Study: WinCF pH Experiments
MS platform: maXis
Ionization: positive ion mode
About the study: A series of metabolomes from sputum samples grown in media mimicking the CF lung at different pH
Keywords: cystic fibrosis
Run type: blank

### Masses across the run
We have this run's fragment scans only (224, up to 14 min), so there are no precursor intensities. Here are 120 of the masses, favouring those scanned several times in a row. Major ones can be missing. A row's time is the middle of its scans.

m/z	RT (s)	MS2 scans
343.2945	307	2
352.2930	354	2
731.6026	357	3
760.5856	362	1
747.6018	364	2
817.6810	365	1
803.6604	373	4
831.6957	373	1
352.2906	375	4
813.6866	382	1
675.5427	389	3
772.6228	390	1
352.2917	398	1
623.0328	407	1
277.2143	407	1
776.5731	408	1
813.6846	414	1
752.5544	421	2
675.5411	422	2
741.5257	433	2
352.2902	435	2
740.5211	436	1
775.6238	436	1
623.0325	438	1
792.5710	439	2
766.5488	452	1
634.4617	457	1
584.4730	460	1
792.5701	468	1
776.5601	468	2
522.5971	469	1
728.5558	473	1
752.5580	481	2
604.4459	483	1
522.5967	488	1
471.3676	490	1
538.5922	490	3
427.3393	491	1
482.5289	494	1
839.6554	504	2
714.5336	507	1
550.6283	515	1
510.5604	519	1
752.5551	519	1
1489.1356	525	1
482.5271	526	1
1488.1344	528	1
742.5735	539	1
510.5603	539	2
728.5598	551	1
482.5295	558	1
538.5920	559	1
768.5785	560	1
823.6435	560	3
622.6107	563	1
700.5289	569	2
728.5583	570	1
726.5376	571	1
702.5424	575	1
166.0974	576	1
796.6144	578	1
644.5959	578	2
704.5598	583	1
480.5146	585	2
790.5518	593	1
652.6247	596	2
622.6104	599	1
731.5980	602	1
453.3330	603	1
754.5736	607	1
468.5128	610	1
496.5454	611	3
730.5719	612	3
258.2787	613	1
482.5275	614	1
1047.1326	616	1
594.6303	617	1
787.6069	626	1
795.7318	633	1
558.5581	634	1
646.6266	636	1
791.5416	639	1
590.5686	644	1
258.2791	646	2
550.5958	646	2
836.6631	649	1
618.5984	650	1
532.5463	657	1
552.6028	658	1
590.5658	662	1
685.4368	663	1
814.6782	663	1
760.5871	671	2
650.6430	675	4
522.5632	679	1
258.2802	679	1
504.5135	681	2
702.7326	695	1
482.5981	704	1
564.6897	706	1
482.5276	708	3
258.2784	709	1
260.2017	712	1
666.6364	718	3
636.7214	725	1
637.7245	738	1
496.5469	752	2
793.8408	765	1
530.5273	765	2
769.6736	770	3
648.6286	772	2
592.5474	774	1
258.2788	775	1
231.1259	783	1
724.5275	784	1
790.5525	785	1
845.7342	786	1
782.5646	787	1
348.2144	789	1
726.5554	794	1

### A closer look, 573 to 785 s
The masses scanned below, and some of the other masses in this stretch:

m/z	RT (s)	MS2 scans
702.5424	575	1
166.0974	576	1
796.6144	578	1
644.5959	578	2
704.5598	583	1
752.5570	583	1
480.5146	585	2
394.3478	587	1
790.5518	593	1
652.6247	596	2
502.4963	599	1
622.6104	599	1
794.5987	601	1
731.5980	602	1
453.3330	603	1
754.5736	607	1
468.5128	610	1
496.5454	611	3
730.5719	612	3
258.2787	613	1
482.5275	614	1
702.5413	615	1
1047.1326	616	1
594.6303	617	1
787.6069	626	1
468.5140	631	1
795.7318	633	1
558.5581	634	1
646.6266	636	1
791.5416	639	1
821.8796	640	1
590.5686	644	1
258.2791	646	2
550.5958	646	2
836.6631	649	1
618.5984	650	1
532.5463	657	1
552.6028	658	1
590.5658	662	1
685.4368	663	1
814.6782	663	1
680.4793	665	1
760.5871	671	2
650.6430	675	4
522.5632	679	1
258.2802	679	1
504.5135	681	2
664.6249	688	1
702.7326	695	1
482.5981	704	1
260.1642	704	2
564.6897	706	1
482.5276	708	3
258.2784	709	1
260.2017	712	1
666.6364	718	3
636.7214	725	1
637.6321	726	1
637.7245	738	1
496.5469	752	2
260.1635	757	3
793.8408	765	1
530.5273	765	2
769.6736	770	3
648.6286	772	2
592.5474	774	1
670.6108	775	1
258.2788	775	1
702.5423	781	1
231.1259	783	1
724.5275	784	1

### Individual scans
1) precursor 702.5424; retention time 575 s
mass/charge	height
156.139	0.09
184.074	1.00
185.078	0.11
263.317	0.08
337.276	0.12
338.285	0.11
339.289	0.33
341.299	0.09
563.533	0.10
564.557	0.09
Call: Ion formula probably C39H77NO7P+. Confidence 0.81.
Annotated peaks: 156.139 C9H18NO+; 337.276 C24H35N+•; 338.285 C24H36N+; 339.289 C21H39O3+

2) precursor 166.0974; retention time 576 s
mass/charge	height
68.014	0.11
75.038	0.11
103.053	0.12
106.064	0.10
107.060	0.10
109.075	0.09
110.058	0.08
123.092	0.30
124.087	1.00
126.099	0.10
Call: Ion C8H12N3O+, likely [M+H]+ of C8H11N3O; structure open. Confidence 0.81.
Annotated peaks: 107.060 C6H7N2+ (C2H5NO lost); 109.075 C6H9N2+ (C2H3NO lost); 123.092 C7H11N2+ (HNCO lost); 124.087 C6H10N3+ (C2H2O lost)

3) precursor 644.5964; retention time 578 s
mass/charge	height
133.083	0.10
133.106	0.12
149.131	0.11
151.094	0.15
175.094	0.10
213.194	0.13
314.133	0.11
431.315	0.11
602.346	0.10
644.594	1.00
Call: Composition C40H79NNaO3+; not identified further. This ion alone may not settle the call.

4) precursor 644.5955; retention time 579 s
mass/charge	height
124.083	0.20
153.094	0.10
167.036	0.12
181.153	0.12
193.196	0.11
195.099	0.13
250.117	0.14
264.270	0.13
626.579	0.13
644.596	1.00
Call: Ion formula probably C40H79NNaO3+. This ion alone may not settle the call.

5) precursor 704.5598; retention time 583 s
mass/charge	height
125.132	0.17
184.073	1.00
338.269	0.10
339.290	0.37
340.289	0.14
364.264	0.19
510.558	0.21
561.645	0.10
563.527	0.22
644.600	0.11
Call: Level 3: PC O-31:1 | C39H78NO7P | [M+H]+.
Annotated peaks: 125.132 C9H17+; 338.269 C20H36NO3+; 339.290 C21H39O3+; 364.264 C25H34NO+; 510.558 C34H72NO+

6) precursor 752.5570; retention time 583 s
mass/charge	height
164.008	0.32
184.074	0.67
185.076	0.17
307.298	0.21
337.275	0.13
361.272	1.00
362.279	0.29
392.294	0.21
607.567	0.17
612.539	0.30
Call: Ion formula probably C43H79NO7P+. Confidence 0.74.
Annotated peaks: 307.298 C21H39O+; 361.272 C23H37O3+; 607.567 C39H75O4+

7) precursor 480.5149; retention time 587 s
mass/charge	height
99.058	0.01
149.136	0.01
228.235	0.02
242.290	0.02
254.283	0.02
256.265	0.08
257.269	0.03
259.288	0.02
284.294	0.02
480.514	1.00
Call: Ion formula probably C32H66NO+.

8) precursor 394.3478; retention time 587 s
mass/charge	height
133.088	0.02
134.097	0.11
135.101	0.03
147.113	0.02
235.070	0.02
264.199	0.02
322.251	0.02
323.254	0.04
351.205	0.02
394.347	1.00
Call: [M+H]+ of C28H43N; a weak lead is DODPA, CC(C)(C)CC(C)(C)c1ccc(Nc2ccc(C(C)(C)CC(C)(C)C)cc2)cc1 or something close to it.

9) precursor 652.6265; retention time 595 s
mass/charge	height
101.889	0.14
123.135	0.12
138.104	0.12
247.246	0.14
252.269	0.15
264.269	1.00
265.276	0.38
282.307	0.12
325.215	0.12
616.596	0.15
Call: Likely the lipid Cer 41:1;O3 (C41H81NO4, [M+H]+). Confidence 0.74.
Annotated peaks: 252.269 C17H34N+; 264.269 C18H34N+

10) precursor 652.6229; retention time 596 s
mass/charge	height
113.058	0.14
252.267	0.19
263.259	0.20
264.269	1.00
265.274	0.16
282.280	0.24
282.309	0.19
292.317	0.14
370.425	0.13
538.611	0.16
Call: Likely the lipid Cer 41:1;O3 (C41H81NO4, [M+H]+).

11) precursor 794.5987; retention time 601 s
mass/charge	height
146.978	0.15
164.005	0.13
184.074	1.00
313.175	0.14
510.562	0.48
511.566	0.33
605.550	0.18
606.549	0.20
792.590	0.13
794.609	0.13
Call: Ion formula probably C44H86NNaO7P+. This ion alone may not settle the call. Confidence 0.72.
Annotated peaks: 510.562 C34H72NO+; 794.609 C44H86NNaO7P+ precursor

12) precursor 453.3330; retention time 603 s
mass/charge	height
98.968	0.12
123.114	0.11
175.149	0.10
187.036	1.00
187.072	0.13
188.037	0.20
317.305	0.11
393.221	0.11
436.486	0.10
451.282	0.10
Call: Ion formula probably C30H45O3+. This scan alone may not settle the call. Much of the strong signal is not assigned to this ion.

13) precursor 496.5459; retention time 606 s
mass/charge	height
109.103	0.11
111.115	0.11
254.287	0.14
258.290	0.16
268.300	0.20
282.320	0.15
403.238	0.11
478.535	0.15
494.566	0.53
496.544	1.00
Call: Ion formula probably C33H70NO+. This scan alone may not settle the call.

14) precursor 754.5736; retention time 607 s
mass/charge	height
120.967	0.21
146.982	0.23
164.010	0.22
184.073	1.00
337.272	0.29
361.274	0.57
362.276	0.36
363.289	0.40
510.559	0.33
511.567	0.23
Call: Ion formula probably C43H81NO7P+. Confidence 0.68. Class: Glycerophospholipids.
Annotated peaks: 164.010 C4H7NO4P+; 337.272 C21H37O3+; 361.274 C23H37O3+; 363.289 C23H39O3+; 510.559 C34H72NO+

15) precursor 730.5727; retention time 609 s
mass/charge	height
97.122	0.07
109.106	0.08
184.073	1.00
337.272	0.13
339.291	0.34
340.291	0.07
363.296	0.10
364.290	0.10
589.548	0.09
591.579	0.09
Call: Ion formula probably C41H81NO7P+. Confidence 0.77.
Annotated peaks: 337.272 C21H37O3+; 339.291 C21H39O3+

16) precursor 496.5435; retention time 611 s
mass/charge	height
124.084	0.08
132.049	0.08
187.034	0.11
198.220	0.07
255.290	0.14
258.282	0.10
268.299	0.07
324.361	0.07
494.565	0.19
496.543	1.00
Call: Ion formula probably C33H70NO+. This scan alone may not settle the call.

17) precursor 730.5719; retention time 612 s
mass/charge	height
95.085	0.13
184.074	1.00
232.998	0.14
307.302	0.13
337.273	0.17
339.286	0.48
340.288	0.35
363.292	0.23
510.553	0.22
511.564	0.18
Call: Ion formula probably C41H81NO7P+. This scan alone may not settle the call. Confidence 0.79.
Annotated peaks: 95.085 C7H11+; 337.273 C21H37O3+

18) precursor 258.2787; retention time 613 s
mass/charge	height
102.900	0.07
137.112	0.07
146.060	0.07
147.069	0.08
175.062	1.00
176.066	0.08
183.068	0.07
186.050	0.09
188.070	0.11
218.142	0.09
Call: Ion formula probably C16H36NO+. Much of the strong signal is not assigned to this ion.

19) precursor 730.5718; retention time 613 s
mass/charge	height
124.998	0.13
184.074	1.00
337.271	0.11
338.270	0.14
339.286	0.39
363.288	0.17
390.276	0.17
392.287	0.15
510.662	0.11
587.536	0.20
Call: Ion formula probably C41H81NO7P+. Confidence 0.61.
Annotated peaks: 337.271 C21H37O3+; 338.270 C20H36NO3+; 363.288 C23H39O3+; 390.276 C20H41NO4P+; 587.536 C39H71O3+

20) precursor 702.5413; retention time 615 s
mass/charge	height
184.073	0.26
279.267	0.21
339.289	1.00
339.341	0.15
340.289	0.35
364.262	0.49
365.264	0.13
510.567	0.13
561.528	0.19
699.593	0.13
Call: Composition C39H77NO7P+; not identified further. Confidence 0.94. Class: Glycerophospholipids.
Annotated peaks: 279.267 C19H35O+; 339.289 C21H39O3+

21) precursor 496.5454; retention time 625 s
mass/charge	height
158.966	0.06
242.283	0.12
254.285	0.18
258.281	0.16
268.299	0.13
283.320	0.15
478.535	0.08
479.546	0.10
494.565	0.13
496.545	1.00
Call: Ion formula probably C33H70NO+.

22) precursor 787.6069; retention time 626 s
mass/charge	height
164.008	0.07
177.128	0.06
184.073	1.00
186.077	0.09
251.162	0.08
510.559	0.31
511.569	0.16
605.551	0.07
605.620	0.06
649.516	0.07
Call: Ion formula probably C44H85NO8P+. The selected precursor is its M+1 isotope peak. Confidence 0.71.

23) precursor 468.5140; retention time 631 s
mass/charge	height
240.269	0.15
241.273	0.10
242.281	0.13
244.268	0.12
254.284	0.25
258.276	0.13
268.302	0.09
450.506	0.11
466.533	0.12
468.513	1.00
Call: Ion formula probably C31H66NO+.

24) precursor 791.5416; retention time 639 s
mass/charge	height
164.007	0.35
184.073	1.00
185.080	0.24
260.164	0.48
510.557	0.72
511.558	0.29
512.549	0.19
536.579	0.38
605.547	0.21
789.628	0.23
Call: Ion formula probably C45H77NO8P+. The selected precursor is its M+1 isotope peak. Confidence 0.72.

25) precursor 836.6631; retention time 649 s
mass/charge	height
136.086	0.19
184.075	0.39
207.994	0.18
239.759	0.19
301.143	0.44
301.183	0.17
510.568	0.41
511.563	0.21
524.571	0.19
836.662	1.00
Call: Low-mass fragments fit 136.086 C7H10N3+.

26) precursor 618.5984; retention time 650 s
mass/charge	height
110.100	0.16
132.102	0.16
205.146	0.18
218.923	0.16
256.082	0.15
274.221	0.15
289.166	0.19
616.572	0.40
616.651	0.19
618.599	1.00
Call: Low-mass fragments fit 132.102 C6H14NO2+.

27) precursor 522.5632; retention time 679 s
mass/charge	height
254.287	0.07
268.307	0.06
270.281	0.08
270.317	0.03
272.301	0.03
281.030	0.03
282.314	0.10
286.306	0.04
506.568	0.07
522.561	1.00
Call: Ranked ion formulas (unconfirmed): C35H72NO+, score 0.18.

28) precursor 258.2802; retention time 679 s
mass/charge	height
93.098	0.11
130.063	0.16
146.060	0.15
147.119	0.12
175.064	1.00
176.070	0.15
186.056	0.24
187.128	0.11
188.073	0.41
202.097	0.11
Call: No annotation.

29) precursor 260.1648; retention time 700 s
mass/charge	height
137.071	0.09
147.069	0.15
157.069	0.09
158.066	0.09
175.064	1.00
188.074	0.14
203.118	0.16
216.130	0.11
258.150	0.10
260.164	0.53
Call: Ion C16H22NO2+, likely [M+H]+ of C16H21NO2; structure open. Confidence 0.92.
Annotated peaks: 175.064 C10H9NO2+•; 260.164 C16H22NO2+ precursor
Chance of each structure for C16H21NO2 [M+H]+: 2-heptyl-3-hydroxy-4(1H)-Quinolone, CCCCCCCc1nc2ccccc2c(O)c1O (0.21); other (0.79)

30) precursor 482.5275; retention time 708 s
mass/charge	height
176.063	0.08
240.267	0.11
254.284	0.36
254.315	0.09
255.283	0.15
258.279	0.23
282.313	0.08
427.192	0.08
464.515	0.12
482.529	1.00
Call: Ion formula probably C32H68NO+. This scan alone may not settle the call.

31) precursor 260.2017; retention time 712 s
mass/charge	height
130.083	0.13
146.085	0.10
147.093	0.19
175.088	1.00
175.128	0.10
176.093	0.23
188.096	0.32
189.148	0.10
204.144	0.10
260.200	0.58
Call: No annotation.

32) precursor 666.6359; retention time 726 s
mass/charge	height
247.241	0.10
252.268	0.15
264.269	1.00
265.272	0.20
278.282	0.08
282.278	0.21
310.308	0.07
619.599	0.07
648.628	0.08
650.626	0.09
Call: Likely the lipid Cer 42:1;O3 (C42H83NO4, [M+H]+). Confidence 0.74.
Annotated peaks: 247.241 C18H31+; 252.268 C17H34N+; 264.269 C18H34N+; 278.282 C19H36N+; 282.278 C18H36NO+; 310.308 C20H40NO+; 619.599 C41H79O3+ (CH5NO lost); 648.628 C42H82NO3+ (H2O lost)

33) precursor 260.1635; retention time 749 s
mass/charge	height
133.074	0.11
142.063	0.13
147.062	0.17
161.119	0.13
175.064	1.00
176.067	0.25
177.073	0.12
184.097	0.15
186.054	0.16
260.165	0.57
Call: Ion C16H22NO2+, likely [M+H]+ of C16H21NO2; structure open.

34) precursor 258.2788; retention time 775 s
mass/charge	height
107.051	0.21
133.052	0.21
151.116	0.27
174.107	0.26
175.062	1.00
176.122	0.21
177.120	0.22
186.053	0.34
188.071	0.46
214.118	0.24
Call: Ion formula probably C16H36NO+. Much of the strong signal is not assigned to this ion.

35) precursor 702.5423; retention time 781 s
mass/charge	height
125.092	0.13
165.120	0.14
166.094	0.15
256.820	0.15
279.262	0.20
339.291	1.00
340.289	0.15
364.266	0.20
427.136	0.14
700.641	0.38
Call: Ion formula probably C39H77NO7P+.

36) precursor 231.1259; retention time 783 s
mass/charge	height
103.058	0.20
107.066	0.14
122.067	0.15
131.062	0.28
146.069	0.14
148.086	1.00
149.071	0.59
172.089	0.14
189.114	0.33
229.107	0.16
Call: Precursor loses C2H2O to 189.114.

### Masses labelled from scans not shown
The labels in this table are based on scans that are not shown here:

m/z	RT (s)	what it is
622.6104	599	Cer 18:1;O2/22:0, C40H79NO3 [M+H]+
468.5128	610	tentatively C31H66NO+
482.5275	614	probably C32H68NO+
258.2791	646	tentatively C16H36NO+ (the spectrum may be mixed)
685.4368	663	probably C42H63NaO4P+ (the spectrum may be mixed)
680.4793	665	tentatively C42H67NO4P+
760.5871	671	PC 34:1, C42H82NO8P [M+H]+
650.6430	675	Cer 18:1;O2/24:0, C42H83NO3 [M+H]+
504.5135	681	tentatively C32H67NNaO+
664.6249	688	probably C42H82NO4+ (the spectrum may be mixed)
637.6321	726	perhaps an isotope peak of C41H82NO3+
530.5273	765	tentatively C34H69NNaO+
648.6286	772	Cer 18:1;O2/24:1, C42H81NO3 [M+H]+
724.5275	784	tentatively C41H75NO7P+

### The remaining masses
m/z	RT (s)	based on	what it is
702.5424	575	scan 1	tentatively C39H77NO7P+
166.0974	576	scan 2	probably C8H11N3O [M+H]+
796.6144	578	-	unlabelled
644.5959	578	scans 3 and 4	probably C40H79NNaO3+
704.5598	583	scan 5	PC O-31:1, C39H78NO7P [M+H]+
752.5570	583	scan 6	tentatively C43H79NO7P+
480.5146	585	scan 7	tentatively C32H66NO+
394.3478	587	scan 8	tentatively DODPA or an isomer, C28H43N [M+H]+, usually a lab contaminant
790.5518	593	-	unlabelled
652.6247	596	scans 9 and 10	likely Cer 41:1;O3, C41H81NO4 [M+H]+
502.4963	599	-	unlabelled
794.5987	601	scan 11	tentatively C44H86NNaO7P+
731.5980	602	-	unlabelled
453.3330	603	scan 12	tentatively C30H45O3+ (the spectrum may be mixed)
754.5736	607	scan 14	tentatively C43H81NO7P+
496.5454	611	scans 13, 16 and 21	tentatively C33H70NO+
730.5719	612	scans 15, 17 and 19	tentatively C41H81NO7P+
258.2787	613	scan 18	tentatively C16H36NO+ (the spectrum may be mixed)
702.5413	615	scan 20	C39H77NO7P+
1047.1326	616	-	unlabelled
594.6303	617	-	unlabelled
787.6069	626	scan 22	perhaps an isotope peak of C44H85NO8P+
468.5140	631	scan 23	tentatively C31H66NO+
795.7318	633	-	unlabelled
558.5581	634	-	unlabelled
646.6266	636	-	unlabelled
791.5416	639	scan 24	perhaps an isotope peak of C45H77NO8P+
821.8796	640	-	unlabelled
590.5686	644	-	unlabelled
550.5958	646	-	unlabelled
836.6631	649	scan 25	unlabelled
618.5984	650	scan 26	unlabelled
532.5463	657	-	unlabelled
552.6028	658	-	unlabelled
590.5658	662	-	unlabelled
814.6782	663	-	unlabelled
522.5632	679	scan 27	unlabelled
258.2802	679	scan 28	unlabelled
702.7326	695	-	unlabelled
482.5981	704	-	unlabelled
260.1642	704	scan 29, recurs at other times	probably C16H21NO2 [M+H]+ (perhaps background, or a peak's tail)
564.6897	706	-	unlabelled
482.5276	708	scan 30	tentatively C32H68NO+
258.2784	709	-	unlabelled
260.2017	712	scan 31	unlabelled
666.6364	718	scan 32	likely Cer 42:1;O3, C42H83NO4 [M+H]+
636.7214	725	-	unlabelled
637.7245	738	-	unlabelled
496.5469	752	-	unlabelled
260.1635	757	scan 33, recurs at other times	probably C16H21NO2 [M+H]+ (perhaps background, or a peak's tail)
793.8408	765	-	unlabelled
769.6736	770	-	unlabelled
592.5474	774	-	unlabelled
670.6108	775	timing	probably [M+Na]+ of the molecule that gives 648.6286 (Cer 18:1;O2/24:1)
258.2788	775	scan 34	tentatively C16H36NO+ (the spectrum may be mixed)
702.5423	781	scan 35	tentatively C39H77NO7P+
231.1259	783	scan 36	unlabelled

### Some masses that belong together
- At 772 s, 2 masses probably come from one molecule, Cer 18:1;O2/24:1 (C42H81NO3): 648.6286 [M+H]+ and 670.6108 [M+Na]+.